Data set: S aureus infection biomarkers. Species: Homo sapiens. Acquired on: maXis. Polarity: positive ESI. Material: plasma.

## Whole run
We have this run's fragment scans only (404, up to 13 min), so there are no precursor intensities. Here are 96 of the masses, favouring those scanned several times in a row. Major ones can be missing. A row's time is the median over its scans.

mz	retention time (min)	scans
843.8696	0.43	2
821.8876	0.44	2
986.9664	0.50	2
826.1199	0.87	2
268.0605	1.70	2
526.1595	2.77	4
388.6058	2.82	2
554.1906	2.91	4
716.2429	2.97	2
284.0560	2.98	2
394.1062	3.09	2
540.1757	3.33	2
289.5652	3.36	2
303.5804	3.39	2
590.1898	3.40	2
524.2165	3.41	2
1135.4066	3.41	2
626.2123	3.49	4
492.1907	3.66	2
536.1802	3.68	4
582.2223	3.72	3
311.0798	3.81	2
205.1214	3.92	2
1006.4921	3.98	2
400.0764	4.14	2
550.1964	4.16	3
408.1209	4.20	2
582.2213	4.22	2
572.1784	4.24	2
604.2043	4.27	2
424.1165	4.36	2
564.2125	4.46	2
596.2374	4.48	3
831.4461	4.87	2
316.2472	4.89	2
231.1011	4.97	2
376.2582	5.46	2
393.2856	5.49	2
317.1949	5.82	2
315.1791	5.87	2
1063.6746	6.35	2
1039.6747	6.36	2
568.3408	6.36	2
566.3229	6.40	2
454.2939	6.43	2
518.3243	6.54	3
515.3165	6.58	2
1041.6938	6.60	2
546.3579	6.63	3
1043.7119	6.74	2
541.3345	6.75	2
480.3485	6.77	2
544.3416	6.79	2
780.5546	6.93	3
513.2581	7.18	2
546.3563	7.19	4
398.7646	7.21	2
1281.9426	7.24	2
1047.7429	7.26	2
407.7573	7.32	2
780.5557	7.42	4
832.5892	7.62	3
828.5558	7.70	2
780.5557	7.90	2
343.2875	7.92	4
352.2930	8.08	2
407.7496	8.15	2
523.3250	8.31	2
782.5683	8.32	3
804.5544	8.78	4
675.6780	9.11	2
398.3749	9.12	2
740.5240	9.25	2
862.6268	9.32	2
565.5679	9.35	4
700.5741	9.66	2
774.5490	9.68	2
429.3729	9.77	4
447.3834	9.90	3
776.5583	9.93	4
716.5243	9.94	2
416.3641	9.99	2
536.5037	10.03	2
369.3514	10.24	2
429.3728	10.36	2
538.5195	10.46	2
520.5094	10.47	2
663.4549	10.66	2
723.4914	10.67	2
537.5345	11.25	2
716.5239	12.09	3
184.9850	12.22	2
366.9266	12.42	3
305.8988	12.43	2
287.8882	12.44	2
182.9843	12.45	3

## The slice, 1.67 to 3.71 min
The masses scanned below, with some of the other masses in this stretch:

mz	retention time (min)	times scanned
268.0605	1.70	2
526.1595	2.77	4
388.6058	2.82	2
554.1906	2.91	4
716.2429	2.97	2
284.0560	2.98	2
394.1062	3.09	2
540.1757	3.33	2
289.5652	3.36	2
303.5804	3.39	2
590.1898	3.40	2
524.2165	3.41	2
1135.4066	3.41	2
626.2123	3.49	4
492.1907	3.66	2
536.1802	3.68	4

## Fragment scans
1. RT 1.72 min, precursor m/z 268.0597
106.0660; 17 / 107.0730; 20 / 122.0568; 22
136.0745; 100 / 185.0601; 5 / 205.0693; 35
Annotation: Likely Cc1c(OCC(F)(F)F)ccnc1CS(C)=O (C10H12F3NO2S, [M+H]+). Class: Pyridines and derivatives.
Structure candidates for C10H12F3NO2S [M+H]+, most likely first: Cc1c(OCC(F)(F)F)ccnc1CS(C)=O, p=0.76 | not listed, p=0.24
Peaks: 185.0601: C7H12F3S+ (loss of C3HNO2) | 136.0745: C8H10NO+

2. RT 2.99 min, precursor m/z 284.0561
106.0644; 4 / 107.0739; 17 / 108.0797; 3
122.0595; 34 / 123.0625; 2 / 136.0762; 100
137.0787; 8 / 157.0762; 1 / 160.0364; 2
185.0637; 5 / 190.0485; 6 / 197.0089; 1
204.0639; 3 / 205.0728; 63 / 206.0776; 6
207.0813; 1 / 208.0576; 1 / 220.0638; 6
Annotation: [M+H]+ of C10H12F3NO3S; a weak lead is Cc1c(OCC(F)(F)F)ccnc1CS(=O)CO or something close to it.
Structure candidates for C10H12F3NO3S [M+H]+, most likely first: Cc1c(OCC(F)(F)F)ccnc1CS(=O)CO, p=0.19 | Cc1c(OCC(F)(F)F)ccnc1CS(C)(=O)=O, p=0.05 | not listed, p=0.76
Peaks: 185.0637: C9H13O2S+ (loss of CF3NO)

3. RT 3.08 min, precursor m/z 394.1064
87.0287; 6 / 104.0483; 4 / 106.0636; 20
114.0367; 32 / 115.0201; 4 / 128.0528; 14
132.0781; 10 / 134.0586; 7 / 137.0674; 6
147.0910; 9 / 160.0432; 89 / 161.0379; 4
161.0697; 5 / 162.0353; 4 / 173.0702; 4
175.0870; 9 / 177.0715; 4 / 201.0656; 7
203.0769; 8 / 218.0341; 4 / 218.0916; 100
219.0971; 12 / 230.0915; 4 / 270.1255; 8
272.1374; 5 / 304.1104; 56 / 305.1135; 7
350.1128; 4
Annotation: Likely formula C17H19N3O6S ([M+H]+, ion C17H20N3O6S+).
Peaks: 350.1128: C16H20N3O4S+ (loss of CO2) | 304.1104: C15H18N3O2S+ (loss of C2H2O4) | 272.1374: C15H18N3O2+ | 218.0916: C11H12N3O2+ | 201.0656: C11H9N2O2+ | 175.0870: C10H11N2O+ | 161.0697: C9H9N2O+ | 160.0432: C6H10NO2S+ | 147.0910: C9H11N2+ | 134.0586: C8H8NO+ | 128.0528: C6H10NS+ | 115.0201: C5H7OS+ | 114.0367: C5H8NS+ | 106.0636: C7H8N+ | 104.0483: C7H6N+

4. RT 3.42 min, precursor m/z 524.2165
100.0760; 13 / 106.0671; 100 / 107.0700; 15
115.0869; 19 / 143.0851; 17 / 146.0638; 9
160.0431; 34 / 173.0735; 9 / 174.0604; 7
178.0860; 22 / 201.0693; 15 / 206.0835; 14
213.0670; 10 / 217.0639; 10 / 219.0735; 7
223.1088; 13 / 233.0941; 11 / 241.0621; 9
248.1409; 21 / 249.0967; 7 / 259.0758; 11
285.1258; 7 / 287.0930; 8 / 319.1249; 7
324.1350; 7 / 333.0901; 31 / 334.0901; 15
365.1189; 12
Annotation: Best ion formula, uncertain: C23H34N5O7S+.
Peaks: 206.0835: C8H16NO3S+ | 178.0860: C10H12NO2+ | 173.0735: C7H13N2OS+ | 160.0431: C6H10NO2S+ | 146.0638: C6H12NOS+ | 143.0851: C11H11+ | 115.0869: C5H11N2O+ | 106.0671: C4H12NS+ | 100.0760: C5H10NO+

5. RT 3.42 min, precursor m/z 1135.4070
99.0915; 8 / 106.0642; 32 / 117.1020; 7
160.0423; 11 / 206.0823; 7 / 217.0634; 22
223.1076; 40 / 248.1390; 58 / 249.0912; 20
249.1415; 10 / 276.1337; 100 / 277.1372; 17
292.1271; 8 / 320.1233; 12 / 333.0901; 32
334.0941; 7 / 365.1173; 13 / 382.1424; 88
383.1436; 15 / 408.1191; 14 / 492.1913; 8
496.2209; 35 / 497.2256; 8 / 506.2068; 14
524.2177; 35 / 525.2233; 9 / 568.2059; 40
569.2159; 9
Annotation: Best ion formula, uncertain: C48H67N10O18S2+.
Peaks: 160.0423: C6H10NO2S+ | 117.1020: C5H13N2O+ | 106.0642: C7H8N+ | 99.0915: C5H11N2+

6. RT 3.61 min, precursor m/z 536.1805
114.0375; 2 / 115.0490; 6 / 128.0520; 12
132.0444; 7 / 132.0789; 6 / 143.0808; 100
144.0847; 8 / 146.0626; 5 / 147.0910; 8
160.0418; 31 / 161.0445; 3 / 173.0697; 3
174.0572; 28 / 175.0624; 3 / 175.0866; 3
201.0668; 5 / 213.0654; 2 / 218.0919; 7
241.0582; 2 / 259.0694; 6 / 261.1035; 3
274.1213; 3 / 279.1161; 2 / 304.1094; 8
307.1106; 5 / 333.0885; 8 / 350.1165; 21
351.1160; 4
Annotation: [M+H]+ of C23H29N5O8S; a weak lead is CCN1CCN(C(=O)NC(C(=O)NC(C(=O)O)C2NC(C(=O)O)C(C)(C)S2)c2ccccc2)C(=O)C1=O or something close to it.
Peaks: 218.0919: C11H12N3O2+ | 174.0572: C7H12NO2S+ | 160.0418: C6H10NO2S+ | 147.0910: C9H11N2+ | 146.0626: C6H12NOS+ | 143.0808: C6H11N2O2+ | 132.0789: C9H10N+ | 132.0444: C8H6NO+ | 128.0520: C6H10NS+ | 115.0490: C4H7N2O2+

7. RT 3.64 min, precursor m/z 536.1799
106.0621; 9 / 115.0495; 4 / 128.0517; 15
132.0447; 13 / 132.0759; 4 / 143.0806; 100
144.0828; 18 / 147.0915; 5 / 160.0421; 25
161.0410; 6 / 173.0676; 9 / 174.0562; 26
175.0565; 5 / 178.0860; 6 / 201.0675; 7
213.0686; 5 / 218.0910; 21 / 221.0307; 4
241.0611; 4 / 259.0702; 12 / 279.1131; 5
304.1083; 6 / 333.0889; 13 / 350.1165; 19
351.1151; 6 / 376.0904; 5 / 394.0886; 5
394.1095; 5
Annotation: [M+H]+ of C23H29N5O8S; a weak lead is CCN1CCN(C(=O)NC(C(=O)NC(C(=O)O)C2NC(C(=O)O)C(C)(C)S2)c2ccccc2)C(=O)C1=O or something close to it. Class: Carboxylic acids and derivatives.
Peaks: 218.0910: C11H12N3O2+ | 178.0860: C10H12NO2+ | 175.0565: C11H11S+ | 173.0676: C5H9N4O3+ | 161.0410: C10H9S+ | 160.0421: C6H10NO2S+ | 147.0915: C9H11N2+ | 143.0806: C6H11N2O2+ | 132.0759: C4H10N3O2+ | 132.0447: C8H6NO+ | 128.0517: C6H10NS+ | 115.0495: C4H7N2O2+

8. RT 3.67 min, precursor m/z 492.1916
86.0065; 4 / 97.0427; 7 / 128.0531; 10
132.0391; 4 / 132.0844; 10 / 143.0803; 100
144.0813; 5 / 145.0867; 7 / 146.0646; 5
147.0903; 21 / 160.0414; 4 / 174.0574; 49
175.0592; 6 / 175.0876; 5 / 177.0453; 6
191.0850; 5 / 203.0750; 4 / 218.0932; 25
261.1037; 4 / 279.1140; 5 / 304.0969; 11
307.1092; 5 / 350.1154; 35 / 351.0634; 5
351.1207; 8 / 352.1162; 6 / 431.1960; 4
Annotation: Likely CCN1CCN(C(=O)NC(C(=O)NCC2NC(C(=O)O)C(C)(C)S2)c2ccccc2)C(=O)C1=O (C22H29N5O6S, [M+H]+). Class: Carboxylic acids and derivatives.
Structure candidates for C22H29N5O6S [M+H]+, most likely first: CCN1CCN(C(=O)NC(C(=O)NCC2NC(C(=O)O)C(C)(C)S2)c2ccccc2)C(=O)C1=O, p=0.74 | not listed, p=0.26
Peaks: 431.1960: C21H27N4O6+ (loss of CH3NS) | 352.1162: C20H18NO5+ | 351.0634: C15H15N2O6S+ | 174.0574: C7H12NO2S+ | 147.0903: C9H11N2+ | 146.0646: C6H12NOS+ | 143.0803: C6H11N2O2+ | 132.0844: C6H14NS+ | 132.0391: C3H6N3O3+ | 128.0531: C6H10NS+

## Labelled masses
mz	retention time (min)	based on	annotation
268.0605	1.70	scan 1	likely Cc1c(OCC(F)(F)F)ccnc1CS(C)=O, C10H12F3NO2S [M+H]+
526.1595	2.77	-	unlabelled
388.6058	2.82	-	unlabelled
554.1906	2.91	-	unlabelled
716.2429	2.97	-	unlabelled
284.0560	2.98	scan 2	tentatively Cc1c(OCC(F)(F)F)ccnc1CS(=O)CO or an isomer, C10H12F3NO3S [M+H]+
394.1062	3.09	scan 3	probably C17H19N3O6S [M+H]+
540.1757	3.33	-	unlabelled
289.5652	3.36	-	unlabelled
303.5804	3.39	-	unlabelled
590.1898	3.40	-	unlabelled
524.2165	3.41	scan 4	tentatively C23H34N5O7S+
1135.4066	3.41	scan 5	tentatively C48H67N10O18S2+
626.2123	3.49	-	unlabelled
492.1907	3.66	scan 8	likely CCN1CCN(C(=O)NC(C(=O)NCC2NC(C(=O)O)C(C)(C)S2)c2ccccc2)C(=O)C1=O, C22H29N5O6S [M+H]+
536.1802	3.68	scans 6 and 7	tentatively CCN1CCN(C(=O)NC(C(=O)NC(C(=O)O)C2NC(C(=O)O)C(C)(C)S2)c2ccccc2)C(=O)C1=O or an isomer, C23H29N5O8S [M+H]+